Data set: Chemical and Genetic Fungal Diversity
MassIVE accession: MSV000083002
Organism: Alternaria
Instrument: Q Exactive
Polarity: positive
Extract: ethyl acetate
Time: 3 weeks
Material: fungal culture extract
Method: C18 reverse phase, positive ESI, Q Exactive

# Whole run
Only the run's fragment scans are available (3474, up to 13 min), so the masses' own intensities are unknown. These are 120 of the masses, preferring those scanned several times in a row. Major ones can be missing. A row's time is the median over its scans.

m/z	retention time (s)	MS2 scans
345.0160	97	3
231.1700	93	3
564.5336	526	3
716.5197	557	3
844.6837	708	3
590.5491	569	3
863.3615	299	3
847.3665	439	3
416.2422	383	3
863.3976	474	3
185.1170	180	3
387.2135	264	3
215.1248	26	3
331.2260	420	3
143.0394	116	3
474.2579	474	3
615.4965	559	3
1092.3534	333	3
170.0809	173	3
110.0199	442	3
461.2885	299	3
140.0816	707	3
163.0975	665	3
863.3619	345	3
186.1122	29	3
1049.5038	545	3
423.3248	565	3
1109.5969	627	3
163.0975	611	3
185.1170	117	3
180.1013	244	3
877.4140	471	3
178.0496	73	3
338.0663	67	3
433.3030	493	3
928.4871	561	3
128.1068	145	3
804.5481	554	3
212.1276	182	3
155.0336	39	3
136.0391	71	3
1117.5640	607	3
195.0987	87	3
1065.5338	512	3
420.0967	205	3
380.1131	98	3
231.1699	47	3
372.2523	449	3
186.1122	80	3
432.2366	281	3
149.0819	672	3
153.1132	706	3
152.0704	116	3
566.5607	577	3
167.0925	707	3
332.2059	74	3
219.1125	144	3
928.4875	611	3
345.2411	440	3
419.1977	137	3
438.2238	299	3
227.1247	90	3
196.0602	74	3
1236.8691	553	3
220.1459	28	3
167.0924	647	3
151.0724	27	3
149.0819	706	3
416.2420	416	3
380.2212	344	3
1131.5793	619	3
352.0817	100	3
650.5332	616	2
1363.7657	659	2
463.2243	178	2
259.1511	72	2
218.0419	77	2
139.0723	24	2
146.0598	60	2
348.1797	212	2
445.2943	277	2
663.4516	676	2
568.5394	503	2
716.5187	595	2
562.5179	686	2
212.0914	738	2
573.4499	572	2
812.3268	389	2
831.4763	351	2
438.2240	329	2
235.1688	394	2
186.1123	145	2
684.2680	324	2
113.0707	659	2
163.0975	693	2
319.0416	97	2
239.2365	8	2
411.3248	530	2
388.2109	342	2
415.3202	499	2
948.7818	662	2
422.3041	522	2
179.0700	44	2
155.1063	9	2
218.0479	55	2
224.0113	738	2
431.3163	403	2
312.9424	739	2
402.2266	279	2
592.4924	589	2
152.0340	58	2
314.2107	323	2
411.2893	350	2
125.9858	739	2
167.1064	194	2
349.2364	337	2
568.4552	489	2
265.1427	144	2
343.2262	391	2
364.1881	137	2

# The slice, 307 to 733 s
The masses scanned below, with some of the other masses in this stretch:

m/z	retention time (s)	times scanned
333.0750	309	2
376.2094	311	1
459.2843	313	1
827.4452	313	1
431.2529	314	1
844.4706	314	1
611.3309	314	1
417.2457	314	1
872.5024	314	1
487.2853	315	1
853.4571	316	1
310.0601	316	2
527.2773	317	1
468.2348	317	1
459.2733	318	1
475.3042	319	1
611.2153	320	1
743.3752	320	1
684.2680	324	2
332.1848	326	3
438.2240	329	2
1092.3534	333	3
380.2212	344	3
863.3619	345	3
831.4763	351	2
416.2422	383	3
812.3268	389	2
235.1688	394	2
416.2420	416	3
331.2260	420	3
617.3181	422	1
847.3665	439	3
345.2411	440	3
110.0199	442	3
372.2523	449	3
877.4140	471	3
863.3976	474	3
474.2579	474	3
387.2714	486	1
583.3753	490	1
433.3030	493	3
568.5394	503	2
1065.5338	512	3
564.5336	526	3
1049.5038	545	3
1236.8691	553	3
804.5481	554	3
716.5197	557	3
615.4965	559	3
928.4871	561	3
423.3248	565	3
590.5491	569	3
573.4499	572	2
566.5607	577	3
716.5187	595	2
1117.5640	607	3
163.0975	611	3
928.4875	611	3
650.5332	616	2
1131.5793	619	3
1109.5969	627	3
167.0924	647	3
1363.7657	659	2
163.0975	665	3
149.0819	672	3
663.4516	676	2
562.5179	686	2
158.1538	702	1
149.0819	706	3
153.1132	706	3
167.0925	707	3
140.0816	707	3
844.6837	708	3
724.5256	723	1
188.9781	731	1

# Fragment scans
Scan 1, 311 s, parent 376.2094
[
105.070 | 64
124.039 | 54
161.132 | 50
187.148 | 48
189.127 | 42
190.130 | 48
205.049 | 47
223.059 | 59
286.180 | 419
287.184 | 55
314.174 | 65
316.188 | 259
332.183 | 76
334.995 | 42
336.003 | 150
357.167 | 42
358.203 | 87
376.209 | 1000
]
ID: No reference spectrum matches. Formula: undetermined. Mass differences fit C2H4O2 to 316.188. By mass alone: 161.132 C12H17+, 124.039 C6H6NO2+, 105.070 C8H9+.

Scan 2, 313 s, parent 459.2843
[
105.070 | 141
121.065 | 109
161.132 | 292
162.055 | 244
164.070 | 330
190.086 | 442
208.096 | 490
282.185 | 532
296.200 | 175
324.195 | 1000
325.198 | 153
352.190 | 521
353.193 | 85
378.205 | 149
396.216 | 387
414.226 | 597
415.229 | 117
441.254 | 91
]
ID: Best ion formula, uncertain: C26H39N2O5+. Estimated probability 0.77.
Fragment ions: 105.070 C8H9+; 121.065 C8H9O+; 161.132 C12H17+; 162.055 C9H8NO2+; 164.070 C9H10NO2+; 190.086 C11H12NO2+; 208.096 C11H14NO3+; 282.185 C19H24NO+; 296.200 C20H26NO+; 324.195 C21H26NO2+; 378.205 C24H28NO3+; 396.216 C24H30NO4+; 414.226 C24H32NO5+

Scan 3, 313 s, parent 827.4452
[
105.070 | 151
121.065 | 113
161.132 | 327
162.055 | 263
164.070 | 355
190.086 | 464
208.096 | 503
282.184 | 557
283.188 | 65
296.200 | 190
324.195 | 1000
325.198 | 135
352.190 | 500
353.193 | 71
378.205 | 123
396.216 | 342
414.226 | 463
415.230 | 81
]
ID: Best ion formula, uncertain: C48H63N2O10+. Estimated probability 0.77.
Fragment ions: 105.070 C8H9+; 121.065 C8H9O+; 161.132 C12H17+; 162.055 C9H8NO2+; 164.070 C9H10NO2+; 190.086 C11H12NO2+; 208.096 C11H14NO3+; 282.184 C19H24NO+; 296.200 C20H26NO+; 324.195 C21H26NO2+; 352.190 C22H26NO3+; 378.205 C24H28NO3+; 396.216 C24H30NO4+; 414.226 C24H32NO5+

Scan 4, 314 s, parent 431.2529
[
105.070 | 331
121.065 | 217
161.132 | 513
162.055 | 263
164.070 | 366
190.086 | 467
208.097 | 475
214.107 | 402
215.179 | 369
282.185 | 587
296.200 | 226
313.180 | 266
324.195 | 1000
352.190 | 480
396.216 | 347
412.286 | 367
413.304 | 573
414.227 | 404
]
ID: C24H35N2O5+; most likely C24H31NO5 as [M+NH4]+. No structure assigned. Estimated probability 0.81.
Fragment ions: 105.070 C8H9+; 121.065 C8H9O+; 161.132 C12H17+; 162.055 C9H8NO2+; 164.070 C9H10NO2+; 190.086 C11H12NO2+; 208.097 C11H14NO3+; 214.107 C10H16NO4+; 215.179 C16H23+; 282.185 C19H24NO+; 296.200 C20H26NO+; 313.180 C20H25O3+; 324.195 C21H26NO2+; 352.190 C22H26NO3+; 396.216 C24H30NO4+; 414.227 C24H32NO5+

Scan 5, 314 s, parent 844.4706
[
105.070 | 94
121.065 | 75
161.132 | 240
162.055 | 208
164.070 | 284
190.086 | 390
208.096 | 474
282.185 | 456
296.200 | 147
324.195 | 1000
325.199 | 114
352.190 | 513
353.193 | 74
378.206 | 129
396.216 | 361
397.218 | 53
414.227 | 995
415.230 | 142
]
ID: Comes out with scan 4, and the two masses fit one molecule, C24H31NO5, as [M+NH4]+ there and [2M+NH4]+ here. The ion is then C48H66N3O10+.
Fragment ions: 105.070 C8H9+; 121.065 C8H9O+; 161.132 C12H17+; 162.055 C9H8NO2+; 164.070 C9H10NO2+; 190.086 C11H12NO2+; 208.096 C11H14NO3+; 282.185 C19H24NO+; 296.200 C20H26NO+; 324.195 C21H26NO2+; 352.190 C22H26NO3+; 378.206 C24H28NO3+; 396.216 C24H30NO4+; 414.227 C24H32NO5+

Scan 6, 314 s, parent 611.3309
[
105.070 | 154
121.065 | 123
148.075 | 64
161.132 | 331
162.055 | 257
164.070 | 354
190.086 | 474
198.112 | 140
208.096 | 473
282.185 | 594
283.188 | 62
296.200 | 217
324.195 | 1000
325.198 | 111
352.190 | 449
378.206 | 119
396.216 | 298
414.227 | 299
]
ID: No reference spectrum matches. Formula candidates: C34H47N2O8+, score 0.39. By mass alone: 161.132 C12H17+, 121.065 C8H9O+, 105.070 C8H9+.

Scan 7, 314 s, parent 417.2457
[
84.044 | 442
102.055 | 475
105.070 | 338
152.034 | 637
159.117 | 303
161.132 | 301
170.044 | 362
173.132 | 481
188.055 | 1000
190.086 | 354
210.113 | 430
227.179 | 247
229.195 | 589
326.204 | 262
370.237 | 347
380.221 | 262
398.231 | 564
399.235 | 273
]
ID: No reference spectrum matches. Formula: undetermined. By mass alone: 173.132 C13H17+, 170.044 C7H8NO4+, 161.132 C12H17+, 159.117 C12H15+, 105.070 C8H9+, 102.055 C4H8NO2+, 84.044 C4H6NO+.

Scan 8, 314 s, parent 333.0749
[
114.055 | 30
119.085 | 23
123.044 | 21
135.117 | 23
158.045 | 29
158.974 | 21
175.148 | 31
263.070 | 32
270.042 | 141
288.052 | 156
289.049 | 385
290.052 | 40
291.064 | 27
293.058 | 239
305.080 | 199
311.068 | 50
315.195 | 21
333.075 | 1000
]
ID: C20H13O5+; most likely C20H12O5 as [M+H]+. No structure assigned.

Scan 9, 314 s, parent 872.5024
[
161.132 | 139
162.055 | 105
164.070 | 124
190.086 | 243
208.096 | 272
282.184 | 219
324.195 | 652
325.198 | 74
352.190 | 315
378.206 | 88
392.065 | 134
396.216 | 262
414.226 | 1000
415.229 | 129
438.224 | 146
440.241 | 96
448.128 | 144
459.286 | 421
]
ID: Best ion formula, uncertain: C50H70N3O10+. Another ion of the same compound would help confirm this. Estimated probability 0.50.
Fragment ions: 161.132 C12H17+; 162.055 C9H8NO2+; 164.070 C9H10NO2+; 190.086 C11H12NO2+; 208.096 C11H14NO3+; 282.184 C19H24NO+; 324.195 C21H26NO2+; 352.190 C22H26NO3+; 378.206 C24H28NO3+; 396.216 C24H30NO4+; 414.226 C24H32NO5+; 438.224 C23H34O8+•; 440.241 C26H34NO5+; 448.128 C27H18N3O4+; 459.286 C26H39N2O5+

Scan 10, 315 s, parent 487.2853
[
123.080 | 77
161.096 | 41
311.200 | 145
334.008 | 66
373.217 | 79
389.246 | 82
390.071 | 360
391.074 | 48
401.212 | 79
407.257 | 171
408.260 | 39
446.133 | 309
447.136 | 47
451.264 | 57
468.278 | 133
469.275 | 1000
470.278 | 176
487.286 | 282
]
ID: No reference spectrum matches. Formula: undetermined. Mass differences fit H2O to 469.275. By mass alone: 123.080 C8H11O+.

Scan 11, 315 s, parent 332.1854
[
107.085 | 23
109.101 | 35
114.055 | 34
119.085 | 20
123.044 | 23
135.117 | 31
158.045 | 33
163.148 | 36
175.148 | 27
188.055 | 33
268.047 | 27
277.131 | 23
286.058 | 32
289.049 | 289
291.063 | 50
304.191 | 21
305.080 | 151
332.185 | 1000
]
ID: Best ion formula, uncertain: C19H26NO4+.

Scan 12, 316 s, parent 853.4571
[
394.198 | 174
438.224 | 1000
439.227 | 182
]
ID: Best ion formula, uncertain: C48H66N2NaO10+. Another ion of the same compound would help confirm this. Estimated probability 0.53.
Fragment ions: 394.198 C22H29NNaO4+; 438.224 C24H33NNaO5+

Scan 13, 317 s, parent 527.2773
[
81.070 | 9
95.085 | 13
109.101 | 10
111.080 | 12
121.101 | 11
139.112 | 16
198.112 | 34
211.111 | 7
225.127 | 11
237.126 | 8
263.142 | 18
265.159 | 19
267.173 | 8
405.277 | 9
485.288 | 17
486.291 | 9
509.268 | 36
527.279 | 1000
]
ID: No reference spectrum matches. Formula candidates: C26H43N2O7S+, score 0.36. Mass differences fit H2O to 509.268. By mass alone: 139.112 C9H15O+, 121.101 C9H13+, 111.080 C7H11O+, 109.101 C8H13+, 95.085 C7H11+, 81.070 C6H9+.

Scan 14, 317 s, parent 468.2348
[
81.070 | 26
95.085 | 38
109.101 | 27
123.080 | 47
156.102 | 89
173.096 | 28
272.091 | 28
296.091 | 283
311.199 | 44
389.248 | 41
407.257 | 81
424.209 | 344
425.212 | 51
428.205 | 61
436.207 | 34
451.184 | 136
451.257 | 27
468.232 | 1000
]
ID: Best ion formula, uncertain: C25H35NNaO6+.

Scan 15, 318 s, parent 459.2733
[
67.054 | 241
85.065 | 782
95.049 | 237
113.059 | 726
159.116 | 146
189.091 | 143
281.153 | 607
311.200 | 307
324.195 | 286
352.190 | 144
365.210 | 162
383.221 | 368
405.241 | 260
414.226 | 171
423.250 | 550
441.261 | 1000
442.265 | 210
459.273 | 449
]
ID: C27H39O6+; most likely C27H38O6 as [M+H]+. No structure assigned. Estimated probability 0.70.
Fragment ions: 67.054 C5H7+; 85.065 C5H9O+; 95.049 C6H7O+; 113.059 C6H9O2+; 159.116 C12H15+; 189.091 C12H13O2+; 281.153 C19H21O2+; 311.200 C21H27O2+; 365.210 C24H29O3+; 383.221 C24H31O4+; 405.241 C27H33O3+; 459.273 precursor

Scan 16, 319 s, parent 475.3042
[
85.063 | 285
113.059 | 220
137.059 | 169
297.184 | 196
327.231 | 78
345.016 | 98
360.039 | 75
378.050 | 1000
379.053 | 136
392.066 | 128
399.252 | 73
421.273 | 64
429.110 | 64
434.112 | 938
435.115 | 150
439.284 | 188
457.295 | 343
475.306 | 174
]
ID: Ion formula C28H43O6+; adduct and structure open. A better scan would help confirm this. Some main peaks are unassigned, so the spectrum may be mixed.

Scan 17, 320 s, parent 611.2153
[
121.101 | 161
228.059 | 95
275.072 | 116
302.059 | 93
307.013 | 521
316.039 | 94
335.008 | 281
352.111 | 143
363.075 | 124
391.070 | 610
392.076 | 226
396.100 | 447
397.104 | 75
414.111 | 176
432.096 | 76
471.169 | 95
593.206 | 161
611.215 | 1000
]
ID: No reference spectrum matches. Formula candidates: C30H35N4O8S+, score 0.18. Mass differences fit H2O to 593.206. By mass alone: 121.101 C9H13+.

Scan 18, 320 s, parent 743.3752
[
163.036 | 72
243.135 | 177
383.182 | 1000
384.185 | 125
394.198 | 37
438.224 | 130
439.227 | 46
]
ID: Best ion formula, uncertain: C42H56NaO10+. Estimated probability 0.87. Class: Naphthopyrans.
Fragment ions: 163.036 C7H8NaO3+; 243.135 C14H20NaO2+; 383.182 C21H28NaO5+; 438.224 C23H34O8+•

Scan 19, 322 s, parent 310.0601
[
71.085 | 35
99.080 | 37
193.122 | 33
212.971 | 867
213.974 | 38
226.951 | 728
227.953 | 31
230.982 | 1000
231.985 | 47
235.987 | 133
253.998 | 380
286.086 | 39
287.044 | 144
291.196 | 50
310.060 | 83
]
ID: Likely inorganic or metal-containing ion. Estimated probability 0.80.

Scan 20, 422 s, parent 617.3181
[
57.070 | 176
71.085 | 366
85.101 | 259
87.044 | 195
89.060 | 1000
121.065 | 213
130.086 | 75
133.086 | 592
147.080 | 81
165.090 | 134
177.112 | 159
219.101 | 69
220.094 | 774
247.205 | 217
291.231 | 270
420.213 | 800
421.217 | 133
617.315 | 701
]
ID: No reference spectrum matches. Formula candidates: C29H50N2O10P+, score 0.19. By mass alone: 133.086 C6H13O3+, 130.086 C6H12NO2+, 121.065 C8H9O+, 89.060 C4H9O2+, 87.044 C4H7O2+, 85.101 C6H13+, 71.085 C5H11+, 57.070 C4H9+.

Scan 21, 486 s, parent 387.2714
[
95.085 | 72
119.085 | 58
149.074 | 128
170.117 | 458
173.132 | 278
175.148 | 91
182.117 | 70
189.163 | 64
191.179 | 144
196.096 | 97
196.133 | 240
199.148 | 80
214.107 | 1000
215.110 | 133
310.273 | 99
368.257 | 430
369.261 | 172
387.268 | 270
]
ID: C24H36NO3+; most likely C24H35NO3 as [M+H]+. No structure assigned. The selected precursor is its M+1 isotope peak. Estimated probability 0.85.

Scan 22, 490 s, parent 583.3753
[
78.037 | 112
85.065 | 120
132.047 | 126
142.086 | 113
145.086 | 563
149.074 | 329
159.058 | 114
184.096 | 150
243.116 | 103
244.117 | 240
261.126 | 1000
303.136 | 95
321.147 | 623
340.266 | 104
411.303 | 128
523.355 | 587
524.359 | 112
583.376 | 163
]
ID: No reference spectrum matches. Formula candidates: C31H55N2O6S+, score 0.27. Mass differences fit C2H4O2 to 523.355. By mass alone: 145.086 C7H13O3+, 142.086 C7H12NO2+, 85.065 C5H9O+.

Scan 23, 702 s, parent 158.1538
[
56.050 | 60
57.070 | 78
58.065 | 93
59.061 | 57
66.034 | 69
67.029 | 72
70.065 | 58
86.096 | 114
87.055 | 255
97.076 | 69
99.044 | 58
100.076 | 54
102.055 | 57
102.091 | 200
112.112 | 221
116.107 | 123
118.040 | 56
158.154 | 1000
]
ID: C9H20NO+; most likely C9H19NO as [M+H]+. No structure assigned. Estimated probability 0.94.
Fragment ions: 56.050 C3H6N+; 57.070 C4H9+; 58.065 C3H8N+; 70.065 C4H8N+; 86.096 C5H12N+; 100.076 C5H10NO+; 102.091 C5H12NO+; 112.112 C7H14N+; 116.107 C6H14NO+; 158.154 precursor

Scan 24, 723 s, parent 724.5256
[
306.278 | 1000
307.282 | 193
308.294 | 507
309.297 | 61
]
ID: Best ion formula, uncertain: C41H75NO7P+. Another ion of the same compound would help confirm this. Estimated probability 0.79.
Fragment ions: 306.278 C20H36NO+; 308.294 C20H38NO+

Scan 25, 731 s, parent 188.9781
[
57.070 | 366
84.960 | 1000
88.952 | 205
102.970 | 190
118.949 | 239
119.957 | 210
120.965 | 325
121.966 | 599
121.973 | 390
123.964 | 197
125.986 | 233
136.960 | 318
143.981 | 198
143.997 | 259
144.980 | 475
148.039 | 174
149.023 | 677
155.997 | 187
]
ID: Likely inorganic or metal-containing ion. A better scan would help confirm this. Estimated probability 0.78.

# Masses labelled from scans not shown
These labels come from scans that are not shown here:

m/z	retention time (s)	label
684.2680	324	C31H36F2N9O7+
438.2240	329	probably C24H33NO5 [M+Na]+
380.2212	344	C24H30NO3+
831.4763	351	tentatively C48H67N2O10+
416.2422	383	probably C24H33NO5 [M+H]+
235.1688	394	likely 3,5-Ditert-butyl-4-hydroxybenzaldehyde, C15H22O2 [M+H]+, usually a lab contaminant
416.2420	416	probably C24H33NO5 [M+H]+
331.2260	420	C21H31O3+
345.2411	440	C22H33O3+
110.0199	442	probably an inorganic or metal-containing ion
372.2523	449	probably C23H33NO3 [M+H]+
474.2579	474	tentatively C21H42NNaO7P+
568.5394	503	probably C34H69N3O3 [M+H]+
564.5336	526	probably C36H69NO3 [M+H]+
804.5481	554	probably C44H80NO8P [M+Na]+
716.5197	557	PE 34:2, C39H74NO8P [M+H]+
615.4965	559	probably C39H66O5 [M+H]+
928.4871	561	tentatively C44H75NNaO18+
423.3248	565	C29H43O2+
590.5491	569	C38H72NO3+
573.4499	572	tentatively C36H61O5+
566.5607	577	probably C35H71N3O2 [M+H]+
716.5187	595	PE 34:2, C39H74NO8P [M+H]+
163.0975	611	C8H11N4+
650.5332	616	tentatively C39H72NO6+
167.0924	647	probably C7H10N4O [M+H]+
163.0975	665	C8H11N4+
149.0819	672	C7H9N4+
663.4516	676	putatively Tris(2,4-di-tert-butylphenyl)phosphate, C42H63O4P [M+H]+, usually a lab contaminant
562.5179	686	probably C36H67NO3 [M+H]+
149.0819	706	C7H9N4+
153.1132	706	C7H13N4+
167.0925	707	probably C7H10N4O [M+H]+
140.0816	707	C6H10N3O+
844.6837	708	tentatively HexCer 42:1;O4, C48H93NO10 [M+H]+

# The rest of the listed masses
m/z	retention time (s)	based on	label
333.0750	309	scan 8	probably C20H12O5 [M+H]+
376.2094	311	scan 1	no label
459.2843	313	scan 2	tentatively C26H39N2O5+
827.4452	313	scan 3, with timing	probably [2M+H]+ of the molecule that gives 431.2529 (C24H31NO5)
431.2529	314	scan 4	probably C24H31NO5 [M+NH4]+
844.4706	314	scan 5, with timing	probably [2M+NH4]+ of the molecule that gives 431.2529 (C24H31NO5)
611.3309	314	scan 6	no label
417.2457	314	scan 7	no label
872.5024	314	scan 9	tentatively C50H70N3O10+
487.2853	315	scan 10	no label
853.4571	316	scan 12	tentatively C48H66N2NaO10+
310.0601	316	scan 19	probably an inorganic or metal-containing ion
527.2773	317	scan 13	no label
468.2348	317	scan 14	tentatively C25H35NNaO6+
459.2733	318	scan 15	probably C27H38O6 [M+H]+
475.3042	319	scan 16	probably C28H43O6+ (the spectrum may be mixed)
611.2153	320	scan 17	no label
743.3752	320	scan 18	tentatively C42H56NaO10+
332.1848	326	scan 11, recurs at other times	tentatively C19H26NO4+ (perhaps background, or a peak's tail)
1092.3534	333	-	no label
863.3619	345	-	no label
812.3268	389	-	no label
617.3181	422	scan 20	no label
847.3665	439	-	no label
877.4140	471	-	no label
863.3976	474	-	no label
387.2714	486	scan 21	perhaps an isotope peak of C24H36NO3+
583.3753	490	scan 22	no label
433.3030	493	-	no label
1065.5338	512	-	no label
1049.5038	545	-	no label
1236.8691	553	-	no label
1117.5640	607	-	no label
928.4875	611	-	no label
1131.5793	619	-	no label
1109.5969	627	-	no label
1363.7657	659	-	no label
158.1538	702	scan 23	probably C9H19NO [M+H]+
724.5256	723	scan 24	tentatively C41H75NO7P+
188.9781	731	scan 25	probably an inorganic or metal-containing ion

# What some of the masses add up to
- At 314 s, 3 masses probably come from one molecule, C24H31NO5: 431.2529 [M+NH4]+, 827.4452 [2M+H]+ and 844.4706 [2M+NH4]+.